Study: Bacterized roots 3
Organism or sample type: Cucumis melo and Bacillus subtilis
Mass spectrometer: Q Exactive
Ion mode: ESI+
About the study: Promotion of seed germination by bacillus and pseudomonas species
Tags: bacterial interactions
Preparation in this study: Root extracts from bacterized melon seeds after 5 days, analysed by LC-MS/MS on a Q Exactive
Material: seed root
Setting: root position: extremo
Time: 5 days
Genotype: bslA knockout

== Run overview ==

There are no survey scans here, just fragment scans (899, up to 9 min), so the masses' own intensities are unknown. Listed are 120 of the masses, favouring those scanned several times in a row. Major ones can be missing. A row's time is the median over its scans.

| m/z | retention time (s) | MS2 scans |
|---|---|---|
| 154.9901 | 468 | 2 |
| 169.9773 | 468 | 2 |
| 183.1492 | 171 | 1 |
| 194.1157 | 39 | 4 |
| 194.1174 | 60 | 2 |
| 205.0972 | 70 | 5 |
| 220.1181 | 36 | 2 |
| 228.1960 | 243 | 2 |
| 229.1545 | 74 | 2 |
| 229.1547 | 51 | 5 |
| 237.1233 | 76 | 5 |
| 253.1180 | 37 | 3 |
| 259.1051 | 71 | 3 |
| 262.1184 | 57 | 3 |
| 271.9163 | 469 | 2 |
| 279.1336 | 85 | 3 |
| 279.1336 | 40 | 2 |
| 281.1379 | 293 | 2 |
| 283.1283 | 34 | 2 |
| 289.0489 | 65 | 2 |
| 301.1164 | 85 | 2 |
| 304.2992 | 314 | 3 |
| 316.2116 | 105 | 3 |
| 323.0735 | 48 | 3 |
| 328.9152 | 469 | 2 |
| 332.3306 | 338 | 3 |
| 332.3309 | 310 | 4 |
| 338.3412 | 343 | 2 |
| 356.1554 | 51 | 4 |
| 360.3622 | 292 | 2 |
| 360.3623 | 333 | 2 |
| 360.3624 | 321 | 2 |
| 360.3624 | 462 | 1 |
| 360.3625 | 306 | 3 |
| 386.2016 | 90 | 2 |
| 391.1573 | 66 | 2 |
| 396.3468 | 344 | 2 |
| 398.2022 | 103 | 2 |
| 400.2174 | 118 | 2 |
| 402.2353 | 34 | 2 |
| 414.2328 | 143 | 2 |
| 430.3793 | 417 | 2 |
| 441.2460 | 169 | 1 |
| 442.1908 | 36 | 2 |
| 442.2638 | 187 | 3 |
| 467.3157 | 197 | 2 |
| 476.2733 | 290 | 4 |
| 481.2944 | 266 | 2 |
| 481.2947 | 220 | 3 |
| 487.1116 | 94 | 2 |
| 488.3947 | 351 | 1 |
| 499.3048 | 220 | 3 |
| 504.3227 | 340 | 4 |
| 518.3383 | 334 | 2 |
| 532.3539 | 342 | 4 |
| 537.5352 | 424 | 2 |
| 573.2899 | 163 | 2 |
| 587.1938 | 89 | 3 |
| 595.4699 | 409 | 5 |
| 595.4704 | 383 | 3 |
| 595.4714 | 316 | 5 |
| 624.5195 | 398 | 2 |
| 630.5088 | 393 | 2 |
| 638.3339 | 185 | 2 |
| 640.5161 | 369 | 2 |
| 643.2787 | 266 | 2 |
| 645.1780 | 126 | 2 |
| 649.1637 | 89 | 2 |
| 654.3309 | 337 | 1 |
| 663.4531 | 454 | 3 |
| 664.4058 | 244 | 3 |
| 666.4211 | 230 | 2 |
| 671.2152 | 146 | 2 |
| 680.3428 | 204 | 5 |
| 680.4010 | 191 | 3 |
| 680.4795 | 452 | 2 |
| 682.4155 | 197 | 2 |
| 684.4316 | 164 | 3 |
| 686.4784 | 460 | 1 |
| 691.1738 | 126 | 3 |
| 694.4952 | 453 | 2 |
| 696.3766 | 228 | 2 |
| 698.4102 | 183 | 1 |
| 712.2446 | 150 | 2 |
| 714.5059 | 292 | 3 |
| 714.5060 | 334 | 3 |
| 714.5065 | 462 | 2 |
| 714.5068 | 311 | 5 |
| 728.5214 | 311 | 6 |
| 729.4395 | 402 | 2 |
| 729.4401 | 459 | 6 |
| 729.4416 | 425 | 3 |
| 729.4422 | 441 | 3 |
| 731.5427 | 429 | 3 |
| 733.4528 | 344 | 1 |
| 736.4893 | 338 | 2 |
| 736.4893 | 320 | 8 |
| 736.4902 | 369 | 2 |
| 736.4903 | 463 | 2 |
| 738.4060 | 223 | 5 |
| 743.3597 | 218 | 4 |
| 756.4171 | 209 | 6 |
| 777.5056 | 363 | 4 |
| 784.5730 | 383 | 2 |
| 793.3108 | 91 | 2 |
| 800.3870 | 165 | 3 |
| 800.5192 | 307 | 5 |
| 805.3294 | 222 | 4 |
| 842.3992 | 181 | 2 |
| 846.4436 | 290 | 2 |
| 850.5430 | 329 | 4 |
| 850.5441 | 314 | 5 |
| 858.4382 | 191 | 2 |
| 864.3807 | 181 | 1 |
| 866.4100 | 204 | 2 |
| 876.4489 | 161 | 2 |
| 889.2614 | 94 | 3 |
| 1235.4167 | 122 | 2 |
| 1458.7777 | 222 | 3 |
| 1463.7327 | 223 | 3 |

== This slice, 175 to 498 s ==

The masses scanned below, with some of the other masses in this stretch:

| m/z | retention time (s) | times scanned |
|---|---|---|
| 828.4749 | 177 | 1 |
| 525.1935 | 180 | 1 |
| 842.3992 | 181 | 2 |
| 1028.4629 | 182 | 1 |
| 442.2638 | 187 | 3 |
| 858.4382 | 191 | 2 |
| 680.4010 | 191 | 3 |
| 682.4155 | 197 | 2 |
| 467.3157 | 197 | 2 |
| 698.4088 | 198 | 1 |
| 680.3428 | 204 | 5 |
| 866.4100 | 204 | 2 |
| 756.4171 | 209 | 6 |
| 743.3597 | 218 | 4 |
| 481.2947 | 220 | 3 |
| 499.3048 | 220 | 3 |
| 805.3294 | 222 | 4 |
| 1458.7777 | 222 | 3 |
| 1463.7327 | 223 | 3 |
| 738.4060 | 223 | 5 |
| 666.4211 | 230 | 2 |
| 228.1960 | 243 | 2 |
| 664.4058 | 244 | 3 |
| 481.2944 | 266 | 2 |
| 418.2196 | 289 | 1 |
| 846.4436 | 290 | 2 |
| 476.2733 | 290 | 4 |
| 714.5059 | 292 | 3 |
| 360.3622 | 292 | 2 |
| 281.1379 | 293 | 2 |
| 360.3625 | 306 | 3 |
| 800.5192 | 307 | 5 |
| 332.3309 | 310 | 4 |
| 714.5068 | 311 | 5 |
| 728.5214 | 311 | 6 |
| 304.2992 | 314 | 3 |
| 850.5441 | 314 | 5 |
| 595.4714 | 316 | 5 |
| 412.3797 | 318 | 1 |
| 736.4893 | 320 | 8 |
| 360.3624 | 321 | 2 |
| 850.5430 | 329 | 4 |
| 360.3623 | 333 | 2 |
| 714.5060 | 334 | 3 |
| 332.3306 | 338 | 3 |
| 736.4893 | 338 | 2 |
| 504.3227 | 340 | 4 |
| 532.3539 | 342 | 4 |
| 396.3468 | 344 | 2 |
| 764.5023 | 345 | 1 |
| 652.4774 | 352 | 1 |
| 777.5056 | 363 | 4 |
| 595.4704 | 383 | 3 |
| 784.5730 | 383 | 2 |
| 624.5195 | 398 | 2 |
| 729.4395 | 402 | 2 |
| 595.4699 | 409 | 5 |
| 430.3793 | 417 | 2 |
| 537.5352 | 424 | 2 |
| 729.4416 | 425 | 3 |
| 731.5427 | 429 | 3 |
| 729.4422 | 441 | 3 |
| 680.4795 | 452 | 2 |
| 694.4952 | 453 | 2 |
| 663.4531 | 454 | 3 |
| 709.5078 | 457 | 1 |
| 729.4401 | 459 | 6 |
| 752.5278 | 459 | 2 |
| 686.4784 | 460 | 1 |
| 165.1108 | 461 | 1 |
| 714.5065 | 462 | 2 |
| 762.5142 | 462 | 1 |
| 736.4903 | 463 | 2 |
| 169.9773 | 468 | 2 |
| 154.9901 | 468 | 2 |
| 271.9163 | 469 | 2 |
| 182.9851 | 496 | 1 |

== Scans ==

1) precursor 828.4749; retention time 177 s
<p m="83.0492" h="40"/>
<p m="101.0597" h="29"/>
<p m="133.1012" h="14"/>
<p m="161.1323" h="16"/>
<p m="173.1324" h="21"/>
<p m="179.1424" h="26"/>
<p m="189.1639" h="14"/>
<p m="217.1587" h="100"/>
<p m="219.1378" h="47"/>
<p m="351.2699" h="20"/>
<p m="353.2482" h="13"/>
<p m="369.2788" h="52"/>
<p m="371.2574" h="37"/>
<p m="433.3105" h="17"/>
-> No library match. No confident formula. Fragments with one fitting formula: 173.1324 C13H17+, 161.1323 C12H17+, 133.1012 C10H13+, 101.0597 C5H9O2+, 83.0492 C5H7O+.

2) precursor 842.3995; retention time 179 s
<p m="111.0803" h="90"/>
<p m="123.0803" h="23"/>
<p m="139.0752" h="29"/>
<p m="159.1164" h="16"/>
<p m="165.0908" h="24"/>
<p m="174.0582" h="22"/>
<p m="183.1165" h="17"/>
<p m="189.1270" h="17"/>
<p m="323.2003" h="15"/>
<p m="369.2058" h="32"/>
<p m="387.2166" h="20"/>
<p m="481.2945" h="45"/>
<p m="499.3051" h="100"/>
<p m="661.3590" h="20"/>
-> Tentative composition C41H64NO15S+.
Fragment ions:
- 111.0803: C7H11O+
- 123.0803: C8H11O+
- 139.0752: C8H11O2+
- 159.1164: C12H15+
- 165.0908: C10H13O2+
- 174.0582: C7H12NO2S+
- 183.1165: C14H15+
- 189.1270: C13H17O+
- 323.2003: C22H27O2+
- 369.2058: C23H29O4+
- 387.2166: C23H31O5+
- 481.2945: C30H41O5+
- 499.3051: C30H43O6+

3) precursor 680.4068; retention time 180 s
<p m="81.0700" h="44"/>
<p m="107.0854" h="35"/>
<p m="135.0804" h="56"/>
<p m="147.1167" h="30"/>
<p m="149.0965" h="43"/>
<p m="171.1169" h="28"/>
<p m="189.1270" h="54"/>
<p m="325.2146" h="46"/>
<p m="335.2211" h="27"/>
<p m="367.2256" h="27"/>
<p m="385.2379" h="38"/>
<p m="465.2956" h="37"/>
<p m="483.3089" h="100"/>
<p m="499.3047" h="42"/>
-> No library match. No confident formula. Fragments with one fitting formula: 171.1169 C13H15+, 149.0965 C10H13O+, 147.1167 C11H15+, 135.0804 C9H11O+, 107.0854 C8H11+, 81.0700 C6H9+.

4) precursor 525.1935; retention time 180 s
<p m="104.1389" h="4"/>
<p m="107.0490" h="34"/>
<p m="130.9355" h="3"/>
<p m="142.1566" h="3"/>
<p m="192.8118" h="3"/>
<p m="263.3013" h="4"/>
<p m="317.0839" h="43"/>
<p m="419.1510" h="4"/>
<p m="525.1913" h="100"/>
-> Likely formula C23H34O12 ([M+Na]+, ion C23H34NaO12+).
Fragment ions:
- 107.0490: C7H7O+
- 317.0839: C11H18NaO9+
- 419.1510: C16H28NaO11+
- 525.1913: C23H34NaO12+ (precursor)

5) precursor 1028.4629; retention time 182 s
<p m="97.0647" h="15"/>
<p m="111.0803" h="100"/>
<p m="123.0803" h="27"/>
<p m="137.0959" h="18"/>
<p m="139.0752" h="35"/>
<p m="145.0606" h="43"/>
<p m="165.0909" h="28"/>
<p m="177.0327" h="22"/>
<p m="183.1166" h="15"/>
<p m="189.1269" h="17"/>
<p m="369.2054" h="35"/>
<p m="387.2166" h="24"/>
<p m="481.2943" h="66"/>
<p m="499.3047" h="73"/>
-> Likely formula C48H73N3O19S ([M+H]+, ion C48H74N3O19S+). Likely class: Steroids and steroid derivatives.
Fragment ions:
- 97.0647: C6H9O+
- 111.0803: C7H11O+
- 123.0803: C8H11O+
- 137.0959: C9H13O+
- 139.0752: C8H11O2+
- 145.0606: C5H9N2O3+
- 165.0909: C10H13O2+
- 183.1166: C14H15+
- 189.1269: C13H17O+

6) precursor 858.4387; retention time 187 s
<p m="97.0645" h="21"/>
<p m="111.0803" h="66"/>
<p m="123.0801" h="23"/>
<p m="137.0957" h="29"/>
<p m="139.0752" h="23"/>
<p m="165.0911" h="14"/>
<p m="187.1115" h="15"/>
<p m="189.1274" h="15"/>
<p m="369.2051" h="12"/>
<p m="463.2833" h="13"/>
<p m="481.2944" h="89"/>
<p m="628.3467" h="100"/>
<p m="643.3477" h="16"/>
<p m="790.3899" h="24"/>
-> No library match. No confident formula. Fragments with one fitting formula: 165.0911 C10H13O2+, 137.0957 C9H13O+, 123.0801 C8H11O+, 111.0803 C7H11O+, 97.0645 C6H9O+.

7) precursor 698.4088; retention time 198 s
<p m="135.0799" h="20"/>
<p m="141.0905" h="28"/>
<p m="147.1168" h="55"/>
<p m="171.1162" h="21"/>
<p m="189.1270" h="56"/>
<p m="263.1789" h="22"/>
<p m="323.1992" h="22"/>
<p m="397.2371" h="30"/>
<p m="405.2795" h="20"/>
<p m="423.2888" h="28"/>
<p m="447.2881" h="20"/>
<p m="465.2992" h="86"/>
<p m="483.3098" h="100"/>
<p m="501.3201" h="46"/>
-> Ion formula C36H60NO12+; adduct and structure open.
Fragment ions:
- 135.0799: C9H11O+
- 141.0905: C8H13O2+
- 147.1168: C11H15+
- 171.1162: C13H15+
- 189.1270: C13H17O+
- 263.1789: C20H23+
- 323.1992: C22H27O2+
- 501.3201: C30H45O6+

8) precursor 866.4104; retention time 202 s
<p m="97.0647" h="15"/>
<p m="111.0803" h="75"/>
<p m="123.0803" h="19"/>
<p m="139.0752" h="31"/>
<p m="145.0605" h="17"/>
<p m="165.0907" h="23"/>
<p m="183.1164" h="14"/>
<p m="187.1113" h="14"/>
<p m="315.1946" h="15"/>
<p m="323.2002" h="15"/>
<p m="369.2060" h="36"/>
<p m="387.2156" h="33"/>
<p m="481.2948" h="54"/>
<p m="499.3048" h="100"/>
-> Tentative composition C42H64N3O14S+.
Ranked candidates for C42H63N3O14S [M+H]+:
- 15% CC(=O)OC(C)(C)C(CC(=O)C(C)(O)C1C(O)CC2(C)C3CC=C4C(CC(O)C(=O)C4(C)C)C3(C)C(=O)CC12C)SCC(NC(=O)CCC(N)C(=O)O)C(=O)NCC(=O)O (in silico)
- 85% other
Fragment ions:
- 97.0647: C6H9O+
- 111.0803: C7H11O+
- 123.0803: C8H11O+
- 139.0752: C8H11O2+
- 145.0605: C5H9N2O3+
- 165.0907: C10H13O2+
- 183.1164: C14H15+
- 187.1113: C13H15O+
- 315.1946: C20H27O3+

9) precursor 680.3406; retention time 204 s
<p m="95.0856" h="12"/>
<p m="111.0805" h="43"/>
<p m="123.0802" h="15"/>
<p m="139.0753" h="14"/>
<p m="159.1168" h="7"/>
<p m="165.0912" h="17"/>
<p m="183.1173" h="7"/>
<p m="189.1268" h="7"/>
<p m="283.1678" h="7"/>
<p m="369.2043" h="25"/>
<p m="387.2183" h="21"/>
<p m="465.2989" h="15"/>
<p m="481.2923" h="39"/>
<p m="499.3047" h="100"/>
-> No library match. No confident formula. Fragments with one fitting formula: 165.0912 C10H13O2+, 159.1168 C12H15+, 123.0802 C8H11O+, 111.0805 C7H11O+, 95.0856 C7H11+.

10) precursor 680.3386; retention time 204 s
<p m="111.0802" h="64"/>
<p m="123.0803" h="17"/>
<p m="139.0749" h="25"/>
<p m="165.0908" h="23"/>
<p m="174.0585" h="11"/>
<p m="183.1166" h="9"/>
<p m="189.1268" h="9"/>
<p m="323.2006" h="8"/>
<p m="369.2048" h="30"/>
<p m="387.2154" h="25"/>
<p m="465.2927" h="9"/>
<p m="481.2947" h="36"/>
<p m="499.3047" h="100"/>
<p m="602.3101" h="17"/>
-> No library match. Candidate ion formulas, none certain: C31H55NO13P+, score 0.11. Fragments with one fitting formula: 123.0803 C8H11O+, 111.0802 C7H11O+.

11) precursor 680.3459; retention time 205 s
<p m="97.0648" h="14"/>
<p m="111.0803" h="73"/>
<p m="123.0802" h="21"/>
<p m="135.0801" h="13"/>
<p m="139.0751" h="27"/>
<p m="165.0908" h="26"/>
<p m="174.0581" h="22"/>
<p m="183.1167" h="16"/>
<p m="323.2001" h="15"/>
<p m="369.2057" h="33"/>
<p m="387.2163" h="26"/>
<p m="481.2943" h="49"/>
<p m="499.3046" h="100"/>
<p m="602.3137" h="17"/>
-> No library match. Candidate ion formulas, none certain: C35H54NO10S+, score 0.11. Fragments with one fitting formula: 135.0801 C9H11O+, 123.0802 C8H11O+, 111.0803 C7H11O+, 97.0648 C6H9O+.

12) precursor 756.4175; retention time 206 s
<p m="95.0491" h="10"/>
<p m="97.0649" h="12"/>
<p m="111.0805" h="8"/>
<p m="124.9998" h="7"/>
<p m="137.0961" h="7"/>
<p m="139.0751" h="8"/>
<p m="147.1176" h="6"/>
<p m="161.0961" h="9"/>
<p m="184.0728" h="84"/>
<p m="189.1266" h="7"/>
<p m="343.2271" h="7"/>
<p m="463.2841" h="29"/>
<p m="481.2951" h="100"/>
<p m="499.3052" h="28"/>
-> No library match. No confident formula. Fragments with one fitting formula: 137.0961 C9H13O+, 111.0805 C7H11O+, 97.0649 C6H9O+, 95.0491 C6H7O+.

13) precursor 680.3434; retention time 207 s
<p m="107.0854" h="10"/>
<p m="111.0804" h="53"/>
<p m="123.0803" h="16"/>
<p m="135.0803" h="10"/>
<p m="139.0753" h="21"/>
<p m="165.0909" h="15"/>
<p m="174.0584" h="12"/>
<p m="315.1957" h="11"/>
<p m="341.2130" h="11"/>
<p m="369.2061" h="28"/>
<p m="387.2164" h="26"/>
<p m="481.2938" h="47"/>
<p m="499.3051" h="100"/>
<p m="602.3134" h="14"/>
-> Tentative composition C35H54NO10S+. This ion alone may not settle the call.
Fragment ions:
- 107.0854: C8H11+
- 111.0804: C7H11O+
- 123.0803: C8H11O+
- 135.0803: C9H11O+
- 139.0753: C8H11O2+
- 165.0909: C10H13O2+
- 174.0584: C7H12NO2S+
- 315.1957: C20H27O3+
- 341.2130: C19H33O3S+
- 369.2061: C23H29O4+
- 387.2164: C23H31O5+
- 499.3051: C30H43O6+
- 602.3134: C33H48NO7S+ (C2H6O3 lost)

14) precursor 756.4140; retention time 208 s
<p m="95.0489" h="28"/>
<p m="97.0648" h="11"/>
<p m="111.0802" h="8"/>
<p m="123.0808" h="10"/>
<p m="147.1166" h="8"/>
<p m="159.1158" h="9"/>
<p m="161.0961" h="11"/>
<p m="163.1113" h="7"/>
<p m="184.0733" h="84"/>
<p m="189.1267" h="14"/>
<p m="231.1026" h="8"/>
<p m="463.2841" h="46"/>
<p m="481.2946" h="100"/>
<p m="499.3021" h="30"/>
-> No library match. No confident formula. Fragments with one fitting formula: 147.1166 C11H15+, 123.0808 C8H11O+, 111.0802 C7H11O+, 97.0648 C6H9O+, 95.0489 C6H7O+.

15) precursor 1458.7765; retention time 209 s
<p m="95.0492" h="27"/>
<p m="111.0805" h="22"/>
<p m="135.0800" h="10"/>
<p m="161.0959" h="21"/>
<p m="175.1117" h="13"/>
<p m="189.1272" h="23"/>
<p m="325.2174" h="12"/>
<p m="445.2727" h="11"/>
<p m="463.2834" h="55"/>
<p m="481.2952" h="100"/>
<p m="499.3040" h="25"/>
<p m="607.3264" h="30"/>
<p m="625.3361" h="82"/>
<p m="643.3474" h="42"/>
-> [2M+NH4]+ of C38H56O13; a weak lead is Cucurbitacin B 2-O-beta-D-glucoside, CC(=O)OC(C)(C)C=CC(=O)C(C)(O)C1C(O)CC2(C)C3CC=C4C(CC(OC5OC(CO)C(O)C(O)C5O)C(=O)C4(C)C)C3(C)C(=O)CC12C or something close to it. Likely class: Steroids and steroid derivatives. This ion alone may not settle the call.
Fragment ions:
- 95.0492: C6H7O+
- 111.0805: C7H11O+
- 135.0800: C9H11O+
- 161.0959: C11H13O+
- 175.1117: C12H15O+
- 189.1272: C13H17O+
- 445.2727: C30H37O3+
- 463.2834: C30H39O4+
- 481.2952: C30H41O5+
- 499.3040: C30H43O6+

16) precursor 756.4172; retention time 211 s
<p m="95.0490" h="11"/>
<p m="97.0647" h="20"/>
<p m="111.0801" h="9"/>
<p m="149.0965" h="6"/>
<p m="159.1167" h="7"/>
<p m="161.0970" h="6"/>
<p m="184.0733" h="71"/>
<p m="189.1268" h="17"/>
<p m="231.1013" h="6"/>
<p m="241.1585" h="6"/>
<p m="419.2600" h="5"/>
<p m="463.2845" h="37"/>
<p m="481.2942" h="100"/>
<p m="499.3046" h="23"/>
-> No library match. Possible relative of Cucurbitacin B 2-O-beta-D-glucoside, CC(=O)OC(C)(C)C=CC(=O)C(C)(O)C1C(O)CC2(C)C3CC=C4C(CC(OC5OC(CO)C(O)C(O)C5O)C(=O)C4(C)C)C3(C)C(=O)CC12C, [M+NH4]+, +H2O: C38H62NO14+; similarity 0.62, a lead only. No confident formula. Fragments with one fitting formula: 159.1167 C12H15+, 149.0965 C10H13O+, 111.0801 C7H11O+, 97.0647 C6H9O+, 95.0490 C6H7O+.

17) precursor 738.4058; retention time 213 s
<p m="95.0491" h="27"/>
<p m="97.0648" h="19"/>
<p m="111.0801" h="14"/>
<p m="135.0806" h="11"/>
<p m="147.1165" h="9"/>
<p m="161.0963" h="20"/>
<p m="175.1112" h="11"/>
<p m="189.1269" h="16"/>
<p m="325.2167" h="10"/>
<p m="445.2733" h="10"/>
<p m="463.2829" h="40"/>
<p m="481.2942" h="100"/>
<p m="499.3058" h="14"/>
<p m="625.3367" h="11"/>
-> Elutes with scan 15, and together they fit one molecule, C38H56O13, as [2M+NH4]+ there and [M+NH4]+ here. C38H56O13, seen as [M+NH4]+. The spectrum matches Cucurbitacin B 2-O-beta-D-glucoside, CC(=O)OC(C)(C)C=CC(=O)C(C)(O)C1C(O)CC2(C)C3CC=C4C(CC(OC5OC(CO)C(O)C(O)C5O)C(=O)C4(C)C)C3(C)C(=O)CC12C (MSI level 2). Stereochemistry is not determined. (Lipids and lipid-like molecules / Steroids and steroid derivatives).
Fragment ions:
- 95.0491: C6H7O+
- 97.0648: C6H9O+
- 111.0801: C7H11O+
- 135.0806: C9H11O+
- 147.1165: C11H15+
- 161.0963: C11H13O+
- 175.1112: C12H15O+
- 189.1269: C13H17O+
- 325.2167: C22H29O2+
- 481.2942: C30H41O5+

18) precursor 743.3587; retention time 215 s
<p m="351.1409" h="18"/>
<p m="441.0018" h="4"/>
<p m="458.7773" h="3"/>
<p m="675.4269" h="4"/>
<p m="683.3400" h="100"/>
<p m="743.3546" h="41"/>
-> Tentative composition C38H56NaO13+.
Ranked candidates for C38H56O13 [M+Na]+:
- 15% Cucurbitacin B 2-O-beta-D-glucoside, CC(=O)OC(C)(C)C=CC(=O)C(C)(O)C1C(O)CC2(C)C3CC=C4C(CC(OC5OC(CO)C(O)C(O)C5O)C(=O)C4(C)C)C3(C)C(=O)CC12C
- 85% other
Fragment ions:
- 351.1409: C16H24NaO7+
- 683.3400: C36H52NaO11+ (C2H4O2 lost)
- 743.3546: C38H56NaO13+ (precursor)

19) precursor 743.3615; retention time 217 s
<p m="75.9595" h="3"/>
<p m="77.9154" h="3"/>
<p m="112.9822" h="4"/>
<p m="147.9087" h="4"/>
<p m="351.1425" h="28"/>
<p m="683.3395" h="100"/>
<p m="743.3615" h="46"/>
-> Likely Cucurbitacin B 2-O-beta-D-glucoside, CC(=O)OC(C)(C)C=CC(=O)C(C)(O)C1C(O)CC2(C)C3CC=C4C(CC(OC5OC(CO)C(O)C(O)C5O)C(=O)C4(C)C)C3(C)C(=O)CC12C or a close isomer (C38H56O13, [M+Na]+). Likely class: Steroids and steroid derivatives.
Ranked candidates for C38H56O13 [M+Na]+:
- 15% Cucurbitacin B 2-O-beta-D-glucoside, CC(=O)OC(C)(C)C=CC(=O)C(C)(O)C1C(O)CC2(C)C3CC=C4C(CC(OC5OC(CO)C(O)C(O)C5O)C(=O)C4(C)C)C3(C)C(=O)CC12C
- 3% CC(=O)OC1CC2(C)C3CC=C4C(CC(OC5OC(CO)C(O)C(O)C5O)C(=O)C4(C)C)C3(C)C(=O)CC2(C)C1C(C)(O)C(=O)C=CC(C)(C)O (in silico)
- 3% CC(=O)OC(C)(C)C=CC(=O)C(C)(O)C1C(OC2OC(CO)C(O)C(O)C2O)CC2(C)C3CC=C4C(CC(O)C(=O)C4(C)C)C3(C)C(=O)CC12C
- 79% other
Fragment ions:
- 683.3395: C36H52NaO11+ (C2H4O2 lost)
- 743.3615: C38H56NaO13+ (precursor)

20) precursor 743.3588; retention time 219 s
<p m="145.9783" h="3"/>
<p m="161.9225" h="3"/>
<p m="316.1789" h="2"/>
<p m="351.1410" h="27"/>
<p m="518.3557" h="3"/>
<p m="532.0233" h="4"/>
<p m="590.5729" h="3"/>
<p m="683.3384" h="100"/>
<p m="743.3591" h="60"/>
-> Likely formula C38H56O13 ([M+Na]+, ion C38H56NaO13+). Likely class: Steroids and steroid derivatives.
Ranked candidates for C38H56O13 [M+Na]+:
- 17% Cucurbitacin B 2-O-beta-D-glucoside, CC(=O)OC(C)(C)C=CC(=O)C(C)(O)C1C(O)CC2(C)C3CC=C4C(CC(OC5OC(CO)C(O)C(O)C5O)C(=O)C4(C)C)C3(C)C(=O)CC12C
- 4% CC(=O)OC1CC2(C)C3CC=C4C(CC(OC5OC(CO)C(O)C(O)C5O)C(=O)C4(C)C)C3(C)C(=O)CC2(C)C1C(C)(O)C(=O)C=CC(C)(C)O (in silico)
- 3% CC(=O)OC(C)(C)CCC(=O)C(C)(O)C1C(OC2OC(CO)C(O)C(O)C2O)CC2(C)C3CC=C4C(C=C(O)C(=O)C4(C)C)C3(C)C(=O)CC12C
- 76% other
Fragment ions:
- 351.1410: C16H24NaO7+
- 683.3384: C36H52NaO11+ (C2H4O2 lost)
- 743.3591: C38H56NaO13+ (precursor)

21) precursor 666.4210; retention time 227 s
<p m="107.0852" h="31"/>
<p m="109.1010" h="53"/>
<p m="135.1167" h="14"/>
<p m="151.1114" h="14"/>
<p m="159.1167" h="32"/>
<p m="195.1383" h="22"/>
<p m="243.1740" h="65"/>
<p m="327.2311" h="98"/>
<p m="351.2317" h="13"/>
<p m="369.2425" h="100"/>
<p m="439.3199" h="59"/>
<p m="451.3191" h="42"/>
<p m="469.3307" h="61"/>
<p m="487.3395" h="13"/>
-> Likely formula C36H56O10 ([M+NH4]+, ion C36H60NO10+).
Fragment ions:
- 107.0852: C8H11+
- 109.1010: C8H13+
- 135.1167: C10H15+
- 151.1114: C10H15O+
- 159.1167: C12H15+
- 195.1383: C12H19O2+
- 243.1740: C17H23O+
- 327.2311: C22H31O2+
- 351.2317: C24H31O2+
- 369.2425: C24H33O3+
- 439.3199: C29H43O3+
- 469.3307: C30H45O4+
- 487.3395: C30H47O5+

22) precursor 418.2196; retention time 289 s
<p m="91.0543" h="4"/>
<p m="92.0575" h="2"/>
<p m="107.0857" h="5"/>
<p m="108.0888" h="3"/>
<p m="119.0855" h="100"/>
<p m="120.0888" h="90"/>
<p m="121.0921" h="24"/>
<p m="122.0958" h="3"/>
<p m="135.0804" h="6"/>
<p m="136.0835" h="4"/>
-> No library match. No confident formula. Fragments with one fitting formula: 135.0804 C9H11O+, 119.0855 C9H11+.

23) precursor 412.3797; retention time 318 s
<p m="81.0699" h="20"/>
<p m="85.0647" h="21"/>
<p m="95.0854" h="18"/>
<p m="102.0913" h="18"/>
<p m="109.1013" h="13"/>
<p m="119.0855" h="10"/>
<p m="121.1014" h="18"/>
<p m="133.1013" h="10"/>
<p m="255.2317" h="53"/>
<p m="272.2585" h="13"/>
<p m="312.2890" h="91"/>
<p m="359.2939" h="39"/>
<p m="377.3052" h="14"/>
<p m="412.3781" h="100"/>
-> Likely formula C25H49NO3 ([M+H]+, ion C25H50NO3+).
Ranked candidates for C25H49NO3 [M+H]+:
- 19% CCCCCCCCCCCCCC(=O)OCCN1C(C)(C)CC(O)CC1(C)C (in silico)
- 81% other
Fragment ions:
- 81.0699: C6H9+
- 85.0647: C5H9O+
- 95.0854: C7H11+
- 102.0913: C5H12NO+
- 109.1013: C8H13+
- 119.0855: C9H11+
- 121.1014: C9H13+
- 133.1013: C10H13+
- 255.2317: C16H31O2+
- 272.2585: C16H34NO2+
- 312.2890: C19H38NO2+
- 412.3781: C25H50NO3+ (precursor)

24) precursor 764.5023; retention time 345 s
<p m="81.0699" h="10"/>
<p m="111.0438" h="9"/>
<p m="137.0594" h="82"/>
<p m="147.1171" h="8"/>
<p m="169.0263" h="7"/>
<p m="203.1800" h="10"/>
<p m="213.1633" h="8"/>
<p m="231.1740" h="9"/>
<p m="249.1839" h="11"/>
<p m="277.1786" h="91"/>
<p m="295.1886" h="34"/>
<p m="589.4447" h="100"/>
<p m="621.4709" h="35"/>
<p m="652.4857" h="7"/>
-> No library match. No confident formula. Fragments with one fitting formula: 147.1171 C11H15+, 111.0438 C6H7O2+, 81.0699 C6H9+.

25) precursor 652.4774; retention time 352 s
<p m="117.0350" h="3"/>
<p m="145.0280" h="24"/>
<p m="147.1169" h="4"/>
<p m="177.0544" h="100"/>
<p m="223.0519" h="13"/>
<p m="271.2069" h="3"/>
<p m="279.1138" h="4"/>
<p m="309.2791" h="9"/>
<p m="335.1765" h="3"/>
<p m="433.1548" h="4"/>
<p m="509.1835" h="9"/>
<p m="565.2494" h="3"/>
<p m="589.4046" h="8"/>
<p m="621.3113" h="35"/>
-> [M+NH4]+ of C37H62O8; a weak lead is COc1cc(C=CC(=O)OCCCCCCCCCCCCCCCCCCCCCCCC(=O)OCC(O)CO)ccc1O or something close to it. Likely class: Cinnamic acids and derivatives.
Fragment ions:
- 145.0280: C9H5O2+
- 177.0544: C10H9O3+
- 309.2791: C20H37O2+

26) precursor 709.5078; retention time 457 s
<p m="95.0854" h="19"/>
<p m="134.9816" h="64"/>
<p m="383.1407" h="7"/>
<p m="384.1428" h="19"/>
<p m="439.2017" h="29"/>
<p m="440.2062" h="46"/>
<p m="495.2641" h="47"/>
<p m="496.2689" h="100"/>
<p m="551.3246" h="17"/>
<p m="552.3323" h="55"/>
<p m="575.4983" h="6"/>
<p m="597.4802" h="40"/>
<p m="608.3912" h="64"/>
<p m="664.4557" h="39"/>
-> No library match. No confident formula. Fragments with one fitting formula: 95.0854 C7H11+.

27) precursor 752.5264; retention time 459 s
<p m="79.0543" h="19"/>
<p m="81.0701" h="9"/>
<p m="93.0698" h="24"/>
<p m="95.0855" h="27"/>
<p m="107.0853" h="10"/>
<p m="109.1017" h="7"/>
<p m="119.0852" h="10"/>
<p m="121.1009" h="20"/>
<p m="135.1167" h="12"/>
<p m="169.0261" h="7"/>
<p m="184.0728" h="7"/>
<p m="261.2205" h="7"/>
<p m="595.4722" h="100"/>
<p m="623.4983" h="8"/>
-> [M+NH4]+ of C42H71O8P; a weak lead is CCC=CCC=CCC=CCC=CCCCCC(=O)OC(COC(=O)CCCCCCCC=CCC=CCCCCCC)COP(=O)(O)OCC or something close to it.
Fragment ions:
- 79.0543: C6H7+
- 81.0701: C6H9+
- 93.0698: C7H9+
- 95.0855: C7H11+
- 107.0853: C8H11+
- 109.1017: C8H13+
- 119.0852: C9H11+
- 121.1009: C9H13+
- 135.1167: C10H15+
- 169.0261: C4H10O5P+
- 184.0728: C5H15NO4P+
- 261.2205: C18H29O+
- 595.4722: C39H63O4+

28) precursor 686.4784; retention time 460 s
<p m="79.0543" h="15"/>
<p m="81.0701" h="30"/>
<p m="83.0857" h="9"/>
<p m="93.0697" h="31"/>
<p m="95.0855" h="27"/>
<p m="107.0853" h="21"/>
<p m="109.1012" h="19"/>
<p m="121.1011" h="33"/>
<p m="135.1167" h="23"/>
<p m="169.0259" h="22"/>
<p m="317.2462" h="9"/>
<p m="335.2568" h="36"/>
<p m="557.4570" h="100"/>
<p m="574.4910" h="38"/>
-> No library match. No confident formula. Fragments with one fitting formula: 135.1167 C10H15+, 121.1011 C9H13+, 109.1012 C8H13+, 107.0853 C8H11+, 95.0855 C7H11+, 93.0697 C7H9+, 83.0857 C6H11+, 81.0701 C6H9+, 79.0543 C6H7+.

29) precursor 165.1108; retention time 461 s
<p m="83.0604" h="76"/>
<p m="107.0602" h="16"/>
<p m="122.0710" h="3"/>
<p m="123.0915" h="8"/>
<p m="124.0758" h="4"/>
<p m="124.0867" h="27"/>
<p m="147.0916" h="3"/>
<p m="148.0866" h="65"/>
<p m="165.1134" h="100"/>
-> The ion at 83.0604 would be the monomer if this is a proton-bound dimer. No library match. No confident formula. Fragments with one fitting formula: 83.0604 C4H7N2+.

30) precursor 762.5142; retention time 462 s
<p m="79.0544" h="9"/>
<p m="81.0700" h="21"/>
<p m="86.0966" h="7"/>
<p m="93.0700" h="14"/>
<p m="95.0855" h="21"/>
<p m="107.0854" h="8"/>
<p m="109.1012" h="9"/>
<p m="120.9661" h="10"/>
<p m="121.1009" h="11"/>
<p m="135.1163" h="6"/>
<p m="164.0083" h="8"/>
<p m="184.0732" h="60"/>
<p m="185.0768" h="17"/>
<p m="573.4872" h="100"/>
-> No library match. No confident formula. Fragments with one fitting formula: 135.1163 C10H15+, 121.1009 C9H13+, 109.1012 C8H13+, 107.0854 C8H11+, 95.0855 C7H11+, 93.0700 C7H9+, 86.0966 C5H12N+, 81.0700 C6H9+, 79.0544 C6H7+.

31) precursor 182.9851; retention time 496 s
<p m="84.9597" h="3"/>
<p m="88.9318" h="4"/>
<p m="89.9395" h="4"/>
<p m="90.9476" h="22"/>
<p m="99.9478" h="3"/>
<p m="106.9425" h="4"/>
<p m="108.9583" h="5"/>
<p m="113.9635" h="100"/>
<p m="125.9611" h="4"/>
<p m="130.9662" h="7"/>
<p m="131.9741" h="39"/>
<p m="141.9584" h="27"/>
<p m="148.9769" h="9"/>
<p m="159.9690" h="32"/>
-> Likely inorganic or metal-containing ion.

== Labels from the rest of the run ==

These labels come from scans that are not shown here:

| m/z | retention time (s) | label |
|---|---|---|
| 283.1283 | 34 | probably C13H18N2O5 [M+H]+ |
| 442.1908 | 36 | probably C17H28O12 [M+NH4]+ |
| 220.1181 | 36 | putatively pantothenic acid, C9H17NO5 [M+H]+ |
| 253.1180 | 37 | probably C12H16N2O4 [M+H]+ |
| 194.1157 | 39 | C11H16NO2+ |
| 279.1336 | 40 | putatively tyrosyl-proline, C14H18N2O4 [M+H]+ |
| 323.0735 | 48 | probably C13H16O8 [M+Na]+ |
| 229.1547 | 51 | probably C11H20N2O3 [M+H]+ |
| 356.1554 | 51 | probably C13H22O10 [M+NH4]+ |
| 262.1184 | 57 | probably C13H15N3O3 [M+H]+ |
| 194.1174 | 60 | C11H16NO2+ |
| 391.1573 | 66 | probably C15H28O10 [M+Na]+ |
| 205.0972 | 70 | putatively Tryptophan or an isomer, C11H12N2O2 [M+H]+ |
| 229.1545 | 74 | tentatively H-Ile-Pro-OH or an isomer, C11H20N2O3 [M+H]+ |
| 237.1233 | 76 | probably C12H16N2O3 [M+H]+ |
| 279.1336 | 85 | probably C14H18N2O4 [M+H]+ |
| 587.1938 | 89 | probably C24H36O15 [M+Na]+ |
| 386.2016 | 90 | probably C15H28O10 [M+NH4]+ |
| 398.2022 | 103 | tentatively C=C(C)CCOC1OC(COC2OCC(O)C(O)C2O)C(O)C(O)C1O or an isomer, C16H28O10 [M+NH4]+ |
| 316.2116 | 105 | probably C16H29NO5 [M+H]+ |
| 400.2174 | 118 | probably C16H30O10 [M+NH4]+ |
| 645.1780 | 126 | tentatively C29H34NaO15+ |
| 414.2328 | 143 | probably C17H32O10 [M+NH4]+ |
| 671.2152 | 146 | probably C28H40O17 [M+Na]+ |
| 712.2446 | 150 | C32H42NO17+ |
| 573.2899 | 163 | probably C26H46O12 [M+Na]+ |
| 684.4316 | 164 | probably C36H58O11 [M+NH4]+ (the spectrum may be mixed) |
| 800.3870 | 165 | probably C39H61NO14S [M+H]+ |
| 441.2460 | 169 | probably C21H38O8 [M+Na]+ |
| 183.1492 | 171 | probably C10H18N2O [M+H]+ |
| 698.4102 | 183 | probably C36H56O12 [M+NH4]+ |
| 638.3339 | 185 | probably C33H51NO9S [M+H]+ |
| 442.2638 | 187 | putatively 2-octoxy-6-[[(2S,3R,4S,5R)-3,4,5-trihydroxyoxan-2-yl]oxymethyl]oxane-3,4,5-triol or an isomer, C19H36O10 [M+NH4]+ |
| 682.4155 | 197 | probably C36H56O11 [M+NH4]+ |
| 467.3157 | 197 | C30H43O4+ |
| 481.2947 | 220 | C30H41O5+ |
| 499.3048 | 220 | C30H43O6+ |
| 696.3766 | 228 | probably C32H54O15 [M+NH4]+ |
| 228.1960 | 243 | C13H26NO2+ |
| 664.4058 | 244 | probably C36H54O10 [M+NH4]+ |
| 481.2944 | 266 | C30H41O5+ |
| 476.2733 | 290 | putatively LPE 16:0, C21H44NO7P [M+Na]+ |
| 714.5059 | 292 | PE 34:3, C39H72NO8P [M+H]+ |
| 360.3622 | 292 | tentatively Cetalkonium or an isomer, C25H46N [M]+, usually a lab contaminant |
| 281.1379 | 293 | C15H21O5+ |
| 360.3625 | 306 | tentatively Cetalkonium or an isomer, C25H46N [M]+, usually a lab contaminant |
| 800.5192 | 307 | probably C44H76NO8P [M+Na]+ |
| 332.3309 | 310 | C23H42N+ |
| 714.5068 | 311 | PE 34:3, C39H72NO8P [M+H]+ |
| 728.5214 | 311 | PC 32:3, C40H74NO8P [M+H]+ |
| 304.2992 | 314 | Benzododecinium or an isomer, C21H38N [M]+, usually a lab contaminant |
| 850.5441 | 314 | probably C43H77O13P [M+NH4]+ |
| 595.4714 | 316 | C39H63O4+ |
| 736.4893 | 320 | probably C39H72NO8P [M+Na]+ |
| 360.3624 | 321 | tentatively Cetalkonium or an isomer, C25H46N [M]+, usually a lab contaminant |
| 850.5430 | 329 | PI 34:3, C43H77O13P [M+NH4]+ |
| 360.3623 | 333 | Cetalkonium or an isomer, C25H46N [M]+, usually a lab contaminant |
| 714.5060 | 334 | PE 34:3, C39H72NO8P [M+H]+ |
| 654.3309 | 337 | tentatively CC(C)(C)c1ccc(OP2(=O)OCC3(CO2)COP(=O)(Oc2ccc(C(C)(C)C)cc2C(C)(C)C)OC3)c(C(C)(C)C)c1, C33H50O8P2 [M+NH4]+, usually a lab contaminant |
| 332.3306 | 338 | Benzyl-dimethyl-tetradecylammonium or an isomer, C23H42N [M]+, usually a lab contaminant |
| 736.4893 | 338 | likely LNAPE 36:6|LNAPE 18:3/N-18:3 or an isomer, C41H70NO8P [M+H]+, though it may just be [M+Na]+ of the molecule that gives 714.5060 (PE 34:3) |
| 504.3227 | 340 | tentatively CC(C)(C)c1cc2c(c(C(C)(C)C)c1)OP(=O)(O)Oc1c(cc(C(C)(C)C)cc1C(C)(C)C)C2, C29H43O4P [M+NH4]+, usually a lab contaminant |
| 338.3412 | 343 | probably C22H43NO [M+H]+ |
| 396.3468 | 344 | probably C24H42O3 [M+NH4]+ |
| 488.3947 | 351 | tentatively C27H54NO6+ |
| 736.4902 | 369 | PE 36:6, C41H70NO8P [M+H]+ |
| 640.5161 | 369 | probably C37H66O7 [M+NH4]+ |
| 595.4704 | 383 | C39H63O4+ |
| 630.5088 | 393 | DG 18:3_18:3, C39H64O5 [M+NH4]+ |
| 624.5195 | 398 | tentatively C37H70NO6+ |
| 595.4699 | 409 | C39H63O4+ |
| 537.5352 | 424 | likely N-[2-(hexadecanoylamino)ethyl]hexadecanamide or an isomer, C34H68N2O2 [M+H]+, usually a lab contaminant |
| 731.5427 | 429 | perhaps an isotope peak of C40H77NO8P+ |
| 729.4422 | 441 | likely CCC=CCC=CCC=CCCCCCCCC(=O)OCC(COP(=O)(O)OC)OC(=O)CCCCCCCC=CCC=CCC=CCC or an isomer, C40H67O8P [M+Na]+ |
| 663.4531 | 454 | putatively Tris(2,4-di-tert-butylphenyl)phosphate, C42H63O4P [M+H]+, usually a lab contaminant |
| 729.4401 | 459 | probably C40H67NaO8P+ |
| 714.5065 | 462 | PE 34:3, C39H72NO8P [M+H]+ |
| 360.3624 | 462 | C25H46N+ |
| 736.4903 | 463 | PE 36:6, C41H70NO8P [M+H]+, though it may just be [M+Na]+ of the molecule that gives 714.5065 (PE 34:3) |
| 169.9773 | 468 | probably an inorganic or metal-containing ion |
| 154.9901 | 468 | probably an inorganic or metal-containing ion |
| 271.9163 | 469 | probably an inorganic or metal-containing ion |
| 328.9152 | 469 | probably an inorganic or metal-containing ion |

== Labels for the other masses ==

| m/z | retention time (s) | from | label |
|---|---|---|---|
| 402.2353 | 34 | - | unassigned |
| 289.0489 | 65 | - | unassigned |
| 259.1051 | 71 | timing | probably [M+Na]+ of the molecule that gives 237.1233 (C12H16N2O3) |
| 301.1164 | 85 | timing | probably [M+Na]+ of the molecule that gives 279.1336 (C14H18N2O4) |
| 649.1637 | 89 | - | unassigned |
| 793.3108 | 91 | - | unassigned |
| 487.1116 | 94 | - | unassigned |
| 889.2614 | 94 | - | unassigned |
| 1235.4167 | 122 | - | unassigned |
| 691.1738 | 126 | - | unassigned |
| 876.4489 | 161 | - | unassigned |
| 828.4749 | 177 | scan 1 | unassigned |
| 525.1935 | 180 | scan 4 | probably C23H34O12 [M+Na]+ |
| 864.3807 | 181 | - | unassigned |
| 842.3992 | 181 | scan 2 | tentatively C41H64NO15S+ |
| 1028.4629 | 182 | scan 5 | probably C48H73N3O19S [M+H]+ |
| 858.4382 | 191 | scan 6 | unassigned |
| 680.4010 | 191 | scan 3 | unassigned |
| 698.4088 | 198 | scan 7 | C36H60NO12+ |
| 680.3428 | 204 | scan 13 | tentatively C35H54NO10S+ |
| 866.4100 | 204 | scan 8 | tentatively C42H64N3O14S+ |
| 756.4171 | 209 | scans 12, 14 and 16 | unassigned |
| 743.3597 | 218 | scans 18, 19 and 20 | likely Cucurbitacin B 2-O-beta-D-glucoside or an isomer, C38H56O13 [M+Na]+ |
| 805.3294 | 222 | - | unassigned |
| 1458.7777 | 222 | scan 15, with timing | probably [2M+NH4]+ of the molecule that gives 738.4060 (putatively Cucurbitacin B 2-O-beta-D-glucoside or an isomer) |
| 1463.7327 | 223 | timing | probably [2M+Na]+ of the molecule that gives 738.4060 (putatively Cucurbitacin B 2-O-beta-D-glucoside or an isomer) |
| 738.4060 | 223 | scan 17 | putatively Cucurbitacin B 2-O-beta-D-glucoside or an isomer, C38H56O13 [M+NH4]+ |
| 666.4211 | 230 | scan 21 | probably C36H56O10 [M+NH4]+ |
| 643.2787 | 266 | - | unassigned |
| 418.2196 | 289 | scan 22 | unassigned |
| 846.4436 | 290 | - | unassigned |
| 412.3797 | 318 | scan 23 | probably C25H49NO3 [M+H]+ |
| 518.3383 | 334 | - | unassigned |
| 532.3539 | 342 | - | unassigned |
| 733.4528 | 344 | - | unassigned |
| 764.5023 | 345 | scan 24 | unassigned |
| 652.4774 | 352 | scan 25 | tentatively COc1cc(C=CC(=O)OCCCCCCCCCCCCCCCCCCCCCCCC(=O)OCC(O)CO)ccc1O or an isomer, C37H62O8 [M+NH4]+ |
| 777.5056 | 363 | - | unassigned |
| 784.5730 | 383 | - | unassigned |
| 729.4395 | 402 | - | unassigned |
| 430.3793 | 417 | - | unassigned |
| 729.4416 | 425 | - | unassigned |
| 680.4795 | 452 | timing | probably [M+NH4]+ of the molecule that gives 663.4531 (putatively Tris(2,4-di-tert-butylphenyl)phosphate), usually a lab contaminant |
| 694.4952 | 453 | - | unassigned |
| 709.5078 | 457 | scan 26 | unassigned |
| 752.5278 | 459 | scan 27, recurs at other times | tentatively CCC=CCC=CCC=CCC=CCCCCC(=O)OC(COC(=O)CCCCCCCC=CCC=CCCCCCC)COP(=O)(O)OCC or an isomer, C42H71O8P [M+NH4]+ (perhaps background, or a peak's tail) |
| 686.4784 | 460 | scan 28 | unassigned |
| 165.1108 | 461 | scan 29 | unassigned |
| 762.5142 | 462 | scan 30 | unassigned |
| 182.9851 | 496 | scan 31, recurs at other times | probably an inorganic or metal-containing ion (perhaps background, or a peak's tail) |

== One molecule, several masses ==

- At 76 s, 2 masses probably come from one molecule, C12H16N2O3: 237.1233 [M+H]+ and 259.1051 [M+Na]+.
- At 85 s, 2 masses probably come from one molecule, C14H18N2O4: 279.1336 [M+H]+ and 301.1164 [M+Na]+.
- At 223 s, 3 masses probably come from one molecule, putatively Cucurbitacin B 2-O-beta-D-glucoside or an isomer (C38H56O13): 738.4060 [M+NH4]+, 1463.7327 [2M+Na]+ and 1458.7777 [2M+NH4]+.
- At 454 s, 2 masses probably come from one molecule, putatively Tris(2,4-di-tert-butylphenyl)phosphate (C42H63O4P), usually a lab contaminant: 663.4531 [M+H]+ and 680.4795 [M+NH4]+.